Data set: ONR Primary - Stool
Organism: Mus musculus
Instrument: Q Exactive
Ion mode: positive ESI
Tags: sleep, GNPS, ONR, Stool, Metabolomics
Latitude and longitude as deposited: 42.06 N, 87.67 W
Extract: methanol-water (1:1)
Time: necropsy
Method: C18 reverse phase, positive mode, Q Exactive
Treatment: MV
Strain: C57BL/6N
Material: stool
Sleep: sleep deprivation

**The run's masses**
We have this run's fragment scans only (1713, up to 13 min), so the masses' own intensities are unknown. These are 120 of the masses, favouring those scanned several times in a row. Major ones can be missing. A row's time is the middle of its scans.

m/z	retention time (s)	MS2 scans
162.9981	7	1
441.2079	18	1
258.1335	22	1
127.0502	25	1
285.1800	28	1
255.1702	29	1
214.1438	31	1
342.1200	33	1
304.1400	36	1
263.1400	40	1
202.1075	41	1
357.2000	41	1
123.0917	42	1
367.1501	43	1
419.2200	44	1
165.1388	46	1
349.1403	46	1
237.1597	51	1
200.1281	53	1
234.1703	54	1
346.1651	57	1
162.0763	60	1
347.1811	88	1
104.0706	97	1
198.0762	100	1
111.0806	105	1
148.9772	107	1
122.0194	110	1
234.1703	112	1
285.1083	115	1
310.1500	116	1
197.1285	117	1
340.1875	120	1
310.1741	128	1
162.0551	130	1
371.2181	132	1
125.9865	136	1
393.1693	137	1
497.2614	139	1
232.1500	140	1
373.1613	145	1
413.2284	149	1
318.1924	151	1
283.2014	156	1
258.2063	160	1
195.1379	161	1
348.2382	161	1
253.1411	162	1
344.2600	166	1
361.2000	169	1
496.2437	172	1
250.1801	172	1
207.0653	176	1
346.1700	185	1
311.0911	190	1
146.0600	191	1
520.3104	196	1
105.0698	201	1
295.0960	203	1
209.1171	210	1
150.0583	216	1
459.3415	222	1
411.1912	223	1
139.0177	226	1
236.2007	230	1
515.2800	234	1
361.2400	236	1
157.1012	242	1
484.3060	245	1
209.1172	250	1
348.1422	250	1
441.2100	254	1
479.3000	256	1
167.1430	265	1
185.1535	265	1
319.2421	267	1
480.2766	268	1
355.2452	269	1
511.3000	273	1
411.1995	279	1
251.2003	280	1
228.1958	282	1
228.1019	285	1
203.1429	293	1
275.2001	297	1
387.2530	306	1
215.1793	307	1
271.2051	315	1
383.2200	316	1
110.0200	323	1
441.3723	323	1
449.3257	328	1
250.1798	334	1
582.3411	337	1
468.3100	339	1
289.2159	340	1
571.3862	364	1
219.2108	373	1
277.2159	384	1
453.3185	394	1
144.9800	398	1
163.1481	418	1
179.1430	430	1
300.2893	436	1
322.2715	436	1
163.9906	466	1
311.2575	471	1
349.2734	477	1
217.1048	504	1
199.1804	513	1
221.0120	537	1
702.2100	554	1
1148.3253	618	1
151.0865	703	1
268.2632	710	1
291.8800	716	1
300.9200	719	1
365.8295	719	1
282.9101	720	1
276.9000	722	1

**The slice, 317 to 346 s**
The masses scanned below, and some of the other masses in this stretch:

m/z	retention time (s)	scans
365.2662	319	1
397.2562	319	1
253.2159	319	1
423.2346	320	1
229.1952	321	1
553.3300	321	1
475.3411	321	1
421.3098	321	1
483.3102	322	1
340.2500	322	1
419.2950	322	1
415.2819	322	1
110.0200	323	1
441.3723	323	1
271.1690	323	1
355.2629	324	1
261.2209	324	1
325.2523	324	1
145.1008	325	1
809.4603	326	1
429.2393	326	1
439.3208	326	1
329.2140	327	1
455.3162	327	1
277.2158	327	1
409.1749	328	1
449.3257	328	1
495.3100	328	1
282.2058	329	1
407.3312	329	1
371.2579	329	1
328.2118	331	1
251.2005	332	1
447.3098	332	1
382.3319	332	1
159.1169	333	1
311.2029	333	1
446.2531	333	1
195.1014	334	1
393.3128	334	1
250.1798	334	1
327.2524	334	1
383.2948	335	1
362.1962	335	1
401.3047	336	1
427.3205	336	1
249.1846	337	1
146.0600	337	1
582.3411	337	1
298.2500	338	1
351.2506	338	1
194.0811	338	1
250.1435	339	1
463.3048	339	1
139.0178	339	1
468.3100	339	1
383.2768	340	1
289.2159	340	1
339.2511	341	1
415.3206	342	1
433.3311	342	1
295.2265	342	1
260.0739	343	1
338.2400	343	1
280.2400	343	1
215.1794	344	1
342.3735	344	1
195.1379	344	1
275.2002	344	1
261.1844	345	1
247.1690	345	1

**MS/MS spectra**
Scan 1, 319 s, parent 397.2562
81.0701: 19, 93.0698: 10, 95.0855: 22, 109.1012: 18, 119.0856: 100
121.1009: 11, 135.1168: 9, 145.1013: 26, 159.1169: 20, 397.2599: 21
Level 4: C22H36O6 | [M+H]+.
Peak formulas, by exact mass: 397.2599 = C22H37O6+ (precursor); 159.1169 = C12H15+; 145.1013 = C11H13+; 135.1168 = C10H15+; 121.1009 = C9H13+; 119.0856 = C9H11+; 109.1012 = C8H13+; 95.0855 = C7H11+; 93.0698 = C7H9+; 81.0701 = C6H9+

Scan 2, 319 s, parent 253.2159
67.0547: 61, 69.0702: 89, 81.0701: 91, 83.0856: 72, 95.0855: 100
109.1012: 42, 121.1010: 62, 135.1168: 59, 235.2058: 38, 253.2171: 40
The ion is C16H29O2+. Confidence 1.00. Class: Fatty Acyls.
Peak formulas, by exact mass: 253.2171 = C16H29O2+ (precursor); 235.2058 = C16H27O+ (H2O lost); 135.1168 = C10H15+; 121.1010 = C9H13+; 109.1012 = C8H13+; 95.0855 = C7H11+; 83.0856 = C6H11+; 81.0701 = C6H9+; 69.0702 = C5H9+; 67.0547 = C5H7+

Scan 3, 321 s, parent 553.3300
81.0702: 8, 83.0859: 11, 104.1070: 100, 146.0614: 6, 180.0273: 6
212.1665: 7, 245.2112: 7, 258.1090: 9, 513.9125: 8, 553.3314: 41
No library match. No confident formula. Low-mass fragments fit 104.1070 C5H14NO+, 83.0859 C6H11+, 81.0702 C6H9+. Commonly read as 104.1070 (choline), though other structures fit.

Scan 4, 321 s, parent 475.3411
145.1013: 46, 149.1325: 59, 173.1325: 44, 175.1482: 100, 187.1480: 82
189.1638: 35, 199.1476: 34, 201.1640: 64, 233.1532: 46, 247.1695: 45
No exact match. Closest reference: ilexgeninA, CC1CCC2(C(=O)O)CCC3(C)C(=CCC4C5(C)CCC(O)C(C)(C(=O)O)C5CCC43C)C2C1(C)O ([M+H]+ 503.3367), shifted by -27.9949 (-CO). That gives C29H46O5 ([M+H]+). The scaffold is a hypothesis.
Peak formulas, by exact mass: 247.1695 = C16H23O2+; 201.1640 = C15H21+; 199.1476 = C15H19+; 189.1638 = C14H21+; 187.1480 = C14H19+; 175.1482 = C13H19+; 173.1325 = C13H17+; 149.1325 = C11H17+; 145.1013 = C11H13+

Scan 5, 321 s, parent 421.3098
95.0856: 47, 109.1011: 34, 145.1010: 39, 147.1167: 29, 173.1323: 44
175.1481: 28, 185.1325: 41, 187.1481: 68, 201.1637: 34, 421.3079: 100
The ion is C29H41O2+. Confidence 0.99.
Peak formulas, by exact mass: 421.3079 = C29H41O2+ (precursor); 201.1637 = C15H21+; 187.1481 = C14H19+; 185.1325 = C14H17+; 175.1481 = C13H19+; 173.1323 = C13H17+; 147.1167 = C11H15+; 145.1010 = C11H13+; 109.1011 = C8H13+; 95.0856 = C7H11+

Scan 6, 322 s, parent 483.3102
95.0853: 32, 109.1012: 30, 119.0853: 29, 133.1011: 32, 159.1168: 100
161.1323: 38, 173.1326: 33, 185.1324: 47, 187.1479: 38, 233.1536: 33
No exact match. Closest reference: Arjungenin, CC1(C)CCC2(C(=O)O)CCC3(C)C(=CCC4C5(C)CC(O)C(O)C(C)(CO)C5CCC43C)C2C1O ([M+H-H2O]+ 487.3418), shifted by -4.0313 (-H4). That gives C30H43O5+. The formula is firmer than the structure.
Peak formulas, by exact mass: 187.1479 = C14H19+; 185.1324 = C14H17+; 173.1326 = C13H17+; 161.1323 = C12H17+; 159.1168 = C12H15+; 133.1011 = C10H13+; 119.0853 = C9H11+; 109.1012 = C8H13+; 95.0853 = C7H11+

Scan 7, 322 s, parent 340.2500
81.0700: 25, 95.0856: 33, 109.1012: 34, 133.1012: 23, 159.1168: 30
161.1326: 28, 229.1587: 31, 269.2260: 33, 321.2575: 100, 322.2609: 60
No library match. No confident formula. Low-mass fragments fit 161.1326 C12H17+, 133.1012 C10H13+, 109.1012 C8H13+, 95.0856 C7H11+, 81.0700 C6H9+.

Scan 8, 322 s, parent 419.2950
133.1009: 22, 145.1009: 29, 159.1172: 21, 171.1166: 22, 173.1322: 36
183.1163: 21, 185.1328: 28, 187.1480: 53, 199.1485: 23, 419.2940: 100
The ion is C29H39O2+. Confidence 0.91.
Peak formulas, by exact mass: 419.2940 = C29H39O2+ (precursor); 199.1485 = C15H19+; 187.1480 = C14H19+; 185.1328 = C14H17+; 183.1163 = C14H15+; 173.1322 = C13H17+; 171.1166 = C13H15+; 159.1172 = C12H15+; 145.1009 = C11H13+; 133.1009 = C10H13+

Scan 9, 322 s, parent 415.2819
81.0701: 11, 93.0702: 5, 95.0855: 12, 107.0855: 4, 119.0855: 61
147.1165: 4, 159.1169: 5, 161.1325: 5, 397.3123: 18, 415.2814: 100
Likely formula C24H40O4 ([M+Na]+, ion C24H40NaO4+). Confidence 0.96.
Peak formulas, by exact mass: 415.2814 = C24H40NaO4+ (precursor); 161.1325 = C12H17+; 159.1169 = C12H15+; 147.1165 = C11H15+; 119.0855 = C9H11+; 107.0855 = C8H11+; 95.0855 = C7H11+; 93.0702 = C7H9+; 81.0701 = C6H9+

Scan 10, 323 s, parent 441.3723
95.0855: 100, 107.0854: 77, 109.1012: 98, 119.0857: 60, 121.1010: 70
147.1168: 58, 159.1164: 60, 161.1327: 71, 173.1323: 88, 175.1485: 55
The ion is C30H49O2+. Confidence 1.00. Class: Prenol lipids.
Peak formulas, by exact mass: 175.1485 = C13H19+; 173.1323 = C13H17+; 161.1327 = C12H17+; 159.1164 = C12H15+; 147.1168 = C11H15+; 121.1010 = C9H13+; 119.0857 = C9H11+; 109.1012 = C8H13+; 107.0854 = C8H11+; 95.0855 = C7H11+

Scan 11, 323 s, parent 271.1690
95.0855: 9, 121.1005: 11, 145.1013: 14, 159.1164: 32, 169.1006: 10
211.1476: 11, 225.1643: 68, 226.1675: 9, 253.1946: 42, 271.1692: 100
The ion is C18H23O2+. Confidence 0.98.
Peak formulas, by exact mass: 271.1692 = C18H23O2+ (precursor); 225.1643 = C17H21+ (CH2O2 lost); 211.1476 = C16H19+ (C2H4O2 lost); 169.1006 = C13H13+; 159.1164 = C12H15+; 145.1013 = C11H13+; 121.1005 = C9H13+; 95.0855 = C7H11+

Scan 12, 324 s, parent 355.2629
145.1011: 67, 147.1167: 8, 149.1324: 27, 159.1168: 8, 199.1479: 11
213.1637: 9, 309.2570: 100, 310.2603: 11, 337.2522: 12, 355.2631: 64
The ion is C24H35O2+. Confidence 1.00. Class: Steroids and steroid derivatives.
Peak formulas, by exact mass: 355.2631 = C24H35O2+ (precursor); 337.2522 = C24H33O+ (H2O lost); 309.2570 = C23H33+ (CH2O2 lost); 213.1637 = C16H21+; 199.1479 = C15H19+; 159.1168 = C12H15+; 149.1324 = C11H17+; 147.1167 = C11H15+; 145.1011 = C11H13+

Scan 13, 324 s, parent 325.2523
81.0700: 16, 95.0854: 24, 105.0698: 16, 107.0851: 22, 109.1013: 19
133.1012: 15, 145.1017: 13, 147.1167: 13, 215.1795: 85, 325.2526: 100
The ion is C23H33O+. Confidence 0.99.
Peak formulas, by exact mass: 325.2526 = C23H33O+ (precursor); 215.1795 = C16H23+; 147.1167 = C11H15+; 145.1017 = C11H13+; 133.1012 = C10H13+; 109.1013 = C8H13+; 107.0851 = C8H11+; 105.0698 = C8H9+; 95.0854 = C7H11+; 81.0700 = C6H9+

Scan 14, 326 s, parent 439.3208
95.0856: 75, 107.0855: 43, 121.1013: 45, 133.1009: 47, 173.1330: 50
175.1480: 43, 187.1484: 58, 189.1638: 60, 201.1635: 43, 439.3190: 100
The ion is C29H43O3+. Confidence 1.00.
Peak formulas, by exact mass: 439.3190 = C29H43O3+ (precursor); 201.1635 = C15H21+; 189.1638 = C14H21+; 187.1484 = C14H19+; 175.1480 = C13H19+; 173.1330 = C13H17+; 133.1009 = C10H13+; 121.1013 = C9H13+; 107.0855 = C8H11+; 95.0856 = C7H11+

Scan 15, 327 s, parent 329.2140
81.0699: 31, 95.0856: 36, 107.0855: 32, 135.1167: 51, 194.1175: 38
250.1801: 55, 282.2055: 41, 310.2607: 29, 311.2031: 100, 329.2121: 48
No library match. No confident formula. Neutral losses: H2O to 311.2031. Low-mass fragments fit 135.1167 C10H15+, 107.0855 C8H11+, 95.0856 C7H11+, 81.0699 C6H9+.

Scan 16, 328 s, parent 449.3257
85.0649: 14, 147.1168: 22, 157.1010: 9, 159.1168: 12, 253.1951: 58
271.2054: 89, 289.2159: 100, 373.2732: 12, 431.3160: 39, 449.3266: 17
The ion is C27H45O5+. Confidence 1.00. Class: Steroids and steroid derivatives.
Peak formulas, by exact mass: 449.3266 = C27H45O5+ (precursor); 431.3160 = C27H43O4+ (H2O lost); 373.2732 = C24H37O3+ (C3H8O2 lost); 289.2159 = C19H29O2+; 271.2054 = C19H27O+; 159.1168 = C12H15+; 157.1010 = C12H13+; 147.1168 = C11H15+; 85.0649 = C5H9O+

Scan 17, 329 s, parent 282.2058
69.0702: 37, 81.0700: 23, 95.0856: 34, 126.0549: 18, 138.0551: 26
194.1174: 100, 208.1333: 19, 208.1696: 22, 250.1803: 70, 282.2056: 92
The ion is C16H28NO3+. Confidence 0.98.
Peak formulas, by exact mass: 282.2056 = C16H28NO3+ (precursor); 250.1803 = C15H24NO2+ (CH4O lost); 208.1696 = C13H22NO+ (C3H6O2 lost); 208.1333 = C12H18NO2+ (C4H10O lost); 194.1174 = C11H16NO2+ (C5H12O lost); 138.0551 = C7H8NO2+; 126.0549 = C6H8NO2+; 95.0856 = C7H11+; 81.0700 = C6H9+; 69.0702 = C5H9+

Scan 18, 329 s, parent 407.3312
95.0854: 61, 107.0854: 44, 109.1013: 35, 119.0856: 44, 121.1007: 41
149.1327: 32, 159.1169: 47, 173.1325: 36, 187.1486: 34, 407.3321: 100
The ion is C29H43O+. Confidence 0.95. Class: Prenol lipids.
Peak formulas, by exact mass: 407.3321 = C29H43O+ (precursor); 187.1486 = C14H19+; 173.1325 = C13H17+; 159.1169 = C12H15+; 149.1327 = C11H17+; 121.1007 = C9H13+; 119.0856 = C9H11+; 109.1013 = C8H13+; 107.0854 = C8H11+; 95.0854 = C7H11+

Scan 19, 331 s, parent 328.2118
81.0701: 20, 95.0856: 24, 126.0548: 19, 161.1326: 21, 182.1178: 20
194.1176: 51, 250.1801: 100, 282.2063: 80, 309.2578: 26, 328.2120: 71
The ion is C17H30NO5+. Confidence 0.99.
Peak formulas, by exact mass: 328.2120 = C17H30NO5+ (precursor); 282.2063 = C16H28NO3+ (CH2O2 lost); 250.1801 = C15H24NO2+ (C2H6O3 lost); 194.1176 = C11H16NO2+; 182.1178 = C10H16NO2+; 161.1326 = C12H17+; 126.0548 = C6H8NO2+; 95.0856 = C7H11+; 81.0701 = C6H9+

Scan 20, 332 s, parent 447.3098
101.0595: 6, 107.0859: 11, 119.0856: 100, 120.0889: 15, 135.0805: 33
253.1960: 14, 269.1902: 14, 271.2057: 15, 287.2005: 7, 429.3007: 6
The ion is C27H43O5+. Confidence 0.92.
Peak formulas, by exact mass: 429.3007 = C27H41O4+ (H2O lost); 287.2005 = C19H27O2+; 271.2057 = C19H27O+; 269.1902 = C19H25O+; 253.1960 = C19H25+; 135.0805 = C9H11O+; 119.0856 = C9H11+; 107.0859 = C8H11+; 101.0595 = C5H9O2+

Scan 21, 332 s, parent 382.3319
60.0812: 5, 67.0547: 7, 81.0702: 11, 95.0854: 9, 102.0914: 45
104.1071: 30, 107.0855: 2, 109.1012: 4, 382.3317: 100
The ion is C23H44NO3+. Confidence 1.00. Class: Fatty Acyls.
Peak formulas, by exact mass: 382.3317 = C23H44NO3+ (precursor); 109.1012 = C8H13+; 107.0855 = C8H11+; 104.1071 = C5H14NO+; 102.0914 = C5H12NO+; 95.0854 = C7H11+; 81.0702 = C6H9+; 67.0547 = C5H7+; 60.0812 = C3H10N+

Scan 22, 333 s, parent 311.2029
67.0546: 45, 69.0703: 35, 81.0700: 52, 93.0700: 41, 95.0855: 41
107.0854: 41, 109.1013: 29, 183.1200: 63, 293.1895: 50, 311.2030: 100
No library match. No confident formula. Low-mass fragments fit 109.1013 C8H13+, 107.0854 C8H11+, 95.0855 C7H11+, 93.0700 C7H9+, 81.0700 C6H9+, 69.0703 C5H9+, 67.0546 C5H7+.

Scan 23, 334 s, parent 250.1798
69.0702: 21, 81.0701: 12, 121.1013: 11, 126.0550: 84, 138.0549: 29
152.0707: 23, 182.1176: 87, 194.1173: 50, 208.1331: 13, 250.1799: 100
The ion is C15H24NO2+. Confidence 1.00.
Peak formulas, by exact mass: 250.1799 = C15H24NO2+ (precursor); 208.1331 = C12H18NO2+ (C3H6 lost); 194.1173 = C11H16NO2+ (C4H8 lost); 182.1176 = C10H16NO2+ (C5H8 lost); 152.0707 = C8H10NO2+ (C7H14 lost); 138.0549 = C7H8NO2+; 126.0550 = C6H8NO2+; 121.1013 = C9H13+; 81.0701 = C6H9+; 69.0702 = C5H9+

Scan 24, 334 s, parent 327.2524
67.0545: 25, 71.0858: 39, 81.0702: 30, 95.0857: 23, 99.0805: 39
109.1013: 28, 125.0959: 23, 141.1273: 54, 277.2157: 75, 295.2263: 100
Likely formula C19H34O4 ([M+H]+, ion C19H35O4+). Confidence 0.98.
Chance of each structure for C19H34O4 [M+H]+: CCCCCC(=O)CCCC(=O)CCCCCCCC(=O)OC (in silico): 0.12; not listed: 0.88
Peak formulas, by exact mass: 295.2263 = C18H31O3+ (CH4O lost); 277.2157 = C18H29O2+; 141.1273 = C9H17O+; 125.0959 = C8H13O+; 109.1013 = C8H13+; 99.0805 = C6H11O+; 95.0857 = C7H11+; 81.0702 = C6H9+; 71.0858 = C5H11+; 67.0545 = C5H7+

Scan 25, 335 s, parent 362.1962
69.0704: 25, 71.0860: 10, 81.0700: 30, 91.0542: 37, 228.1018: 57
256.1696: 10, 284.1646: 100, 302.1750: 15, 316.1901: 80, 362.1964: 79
Likely formula C20H27NO5 ([M+H]+, ion C20H28NO5+). Confidence 0.82.
Chance of each structure for C20H27NO5 [M+H]+: Varicidin B, CCC(C)C1NC(=O)C(=C(O)C2C(C(=O)O)C=CC3CCCCC32)C1=O: 0.24; not listed: 0.76
Peak formulas, by exact mass: 362.1964 = C20H28NO5+ (precursor); 316.1901 = C19H26NO3+ (CH2O2 lost); 302.1750 = C18H24NO3+ (C2H4O2 lost); 284.1646 = C18H22NO2+ (C2H6O3 lost); 256.1696 = C17H22NO+; 228.1018 = C14H14NO2+; 91.0542 = C7H7+; 81.0700 = C6H9+; 71.0860 = C5H11+; 69.0704 = C5H9+

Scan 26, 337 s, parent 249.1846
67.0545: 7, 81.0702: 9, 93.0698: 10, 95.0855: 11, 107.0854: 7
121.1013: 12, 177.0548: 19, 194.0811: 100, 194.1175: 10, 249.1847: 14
The ion is C16H25O2+. Some main peaks are unassigned, so the spectrum may be mixed.

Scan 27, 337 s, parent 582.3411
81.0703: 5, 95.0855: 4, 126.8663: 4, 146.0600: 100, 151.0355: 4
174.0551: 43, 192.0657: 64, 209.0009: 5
The ion is C34H48NO7+. Confidence 0.98.
Peak formulas, by exact mass: 192.0657 = C10H10NO3+; 174.0551 = C10H8NO2+; 146.0600 = C9H8NO+; 95.0855 = C7H11+; 81.0703 = C6H9+

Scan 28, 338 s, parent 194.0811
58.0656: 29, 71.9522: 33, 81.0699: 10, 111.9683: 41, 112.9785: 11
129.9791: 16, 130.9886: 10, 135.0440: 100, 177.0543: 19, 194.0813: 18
The ion is C10H12NO3+. Confidence 0.99.
Peak formulas, by exact mass: 194.0813 = C10H12NO3+ (precursor); 177.0543 = C10H9O3+ (NH3 lost); 135.0440 = C8H7O2+ (C2H5NO lost); 81.0699 = C6H9+; 58.0656 = C3H8N+

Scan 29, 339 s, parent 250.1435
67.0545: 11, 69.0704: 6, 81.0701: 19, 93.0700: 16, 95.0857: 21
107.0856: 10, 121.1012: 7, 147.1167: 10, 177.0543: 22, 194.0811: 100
The ion is C14H20NO3+. Confidence 1.00.
Peak formulas, by exact mass: 194.0811 = C10H12NO3+ (C4H8 lost); 177.0543 = C10H9O3+ (C4H11N lost); 147.1167 = C11H15+; 121.1012 = C9H13+; 107.0856 = C8H11+; 95.0857 = C7H11+; 93.0700 = C7H9+; 81.0701 = C6H9+; 69.0704 = C5H9+; 67.0545 = C5H7+

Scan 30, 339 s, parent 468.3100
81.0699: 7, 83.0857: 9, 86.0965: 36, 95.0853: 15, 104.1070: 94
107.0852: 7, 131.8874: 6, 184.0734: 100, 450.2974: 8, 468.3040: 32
Fragments are those of a lysophosphatidylcholine. Mass fits LPC 14:0, C22H46NO7P, as [M+H]+. The spectrum gives chain length, not branching or attachment site.
Peak formulas, by exact mass: 468.3040 = C22H47NO7P+ (precursor); 450.2974 = C22H45NO6P+ (H2O lost); 184.0734 = C5H15NO4P+; 107.0852 = C8H11+; 104.1070 = C5H14NO+; 95.0853 = C7H11+; 86.0965 = C5H12N+; 83.0857 = C6H11+; 81.0699 = C6H9+

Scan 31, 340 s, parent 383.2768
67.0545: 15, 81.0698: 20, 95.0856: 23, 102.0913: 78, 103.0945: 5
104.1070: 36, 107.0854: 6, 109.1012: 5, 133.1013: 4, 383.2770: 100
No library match. No confident formula. Low-mass fragments fit 133.1013 C10H13+, 109.1012 C8H13+, 107.0854 C8H11+, 104.1070 C5H14NO+, 102.0913 C5H12NO+, 95.0856 C7H11+, 81.0698 C6H9+, 67.0545 C5H7+. Commonly read as 104.1070 (choline), though other structures fit.

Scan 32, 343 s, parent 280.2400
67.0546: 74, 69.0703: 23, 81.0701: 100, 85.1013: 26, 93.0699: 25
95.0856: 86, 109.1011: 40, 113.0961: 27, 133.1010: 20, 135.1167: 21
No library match. No confident formula. Low-mass fragments fit 135.1167 C10H15+, 133.1010 C10H13+, 113.0961 C7H13O+, 109.1011 C8H13+, 95.0856 C7H11+, 93.0699 C7H9+, 85.1013 C6H13+, 81.0701 C6H9+, 69.0703 C5H9+, 67.0546 C5H7+.

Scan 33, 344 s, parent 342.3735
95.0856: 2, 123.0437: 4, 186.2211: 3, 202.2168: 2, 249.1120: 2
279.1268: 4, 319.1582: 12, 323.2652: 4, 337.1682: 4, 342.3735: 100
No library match. No confident formula. Low-mass fragments fit 95.0856 C7H11+.

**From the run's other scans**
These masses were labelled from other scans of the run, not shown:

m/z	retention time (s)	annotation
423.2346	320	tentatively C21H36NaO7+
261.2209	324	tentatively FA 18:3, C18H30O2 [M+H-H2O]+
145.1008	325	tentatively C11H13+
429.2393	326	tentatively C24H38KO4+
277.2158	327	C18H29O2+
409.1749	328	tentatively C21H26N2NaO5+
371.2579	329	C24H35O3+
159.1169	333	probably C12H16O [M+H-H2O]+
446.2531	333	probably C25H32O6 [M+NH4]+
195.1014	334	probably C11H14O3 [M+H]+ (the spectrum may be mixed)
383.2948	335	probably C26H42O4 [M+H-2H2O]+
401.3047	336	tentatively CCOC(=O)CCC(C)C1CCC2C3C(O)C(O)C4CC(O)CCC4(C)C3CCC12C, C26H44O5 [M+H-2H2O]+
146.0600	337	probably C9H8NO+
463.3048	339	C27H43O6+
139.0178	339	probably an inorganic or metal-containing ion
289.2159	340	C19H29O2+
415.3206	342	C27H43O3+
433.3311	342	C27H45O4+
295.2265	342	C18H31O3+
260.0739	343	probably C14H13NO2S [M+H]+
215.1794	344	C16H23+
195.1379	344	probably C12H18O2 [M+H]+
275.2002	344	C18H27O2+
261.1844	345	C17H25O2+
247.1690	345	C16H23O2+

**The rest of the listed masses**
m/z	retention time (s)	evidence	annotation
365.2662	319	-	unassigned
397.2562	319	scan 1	probably C22H36O6 [M+H]+
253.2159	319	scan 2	C16H29O2+
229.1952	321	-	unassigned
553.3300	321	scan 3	unassigned
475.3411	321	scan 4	probably C29H46O5 [M+H]+
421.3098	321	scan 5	C29H41O2+
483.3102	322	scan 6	C30H43O5+
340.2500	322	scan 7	unassigned
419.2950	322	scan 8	C29H39O2+
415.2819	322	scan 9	probably C24H40O4 [M+Na]+
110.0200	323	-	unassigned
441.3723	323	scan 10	C30H49O2+
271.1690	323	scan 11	C18H23O2+
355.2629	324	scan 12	C24H35O2+
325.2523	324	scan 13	C23H33O+
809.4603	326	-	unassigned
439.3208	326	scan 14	C29H43O3+
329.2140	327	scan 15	unassigned
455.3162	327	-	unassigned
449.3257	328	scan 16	C27H45O5+
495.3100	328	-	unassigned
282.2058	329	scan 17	C16H28NO3+
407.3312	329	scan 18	C29H43O+
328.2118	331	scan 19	C17H30NO5+
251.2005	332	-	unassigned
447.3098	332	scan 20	C27H43O5+
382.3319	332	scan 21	C23H44NO3+
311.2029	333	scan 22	unassigned
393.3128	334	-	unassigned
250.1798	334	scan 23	C15H24NO2+
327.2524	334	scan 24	probably C19H34O4 [M+H]+
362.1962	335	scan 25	probably C20H27NO5 [M+H]+
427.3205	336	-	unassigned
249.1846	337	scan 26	probably C16H25O2+ (the spectrum may be mixed)
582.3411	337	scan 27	C34H48NO7+
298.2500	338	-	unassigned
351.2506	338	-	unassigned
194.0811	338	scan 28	C10H12NO3+
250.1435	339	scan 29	C14H20NO3+
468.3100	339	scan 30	LPC 14:0, C22H46NO7P [M+H]+
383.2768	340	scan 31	unassigned
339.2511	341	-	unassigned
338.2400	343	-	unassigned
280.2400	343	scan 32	unassigned
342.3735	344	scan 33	unassigned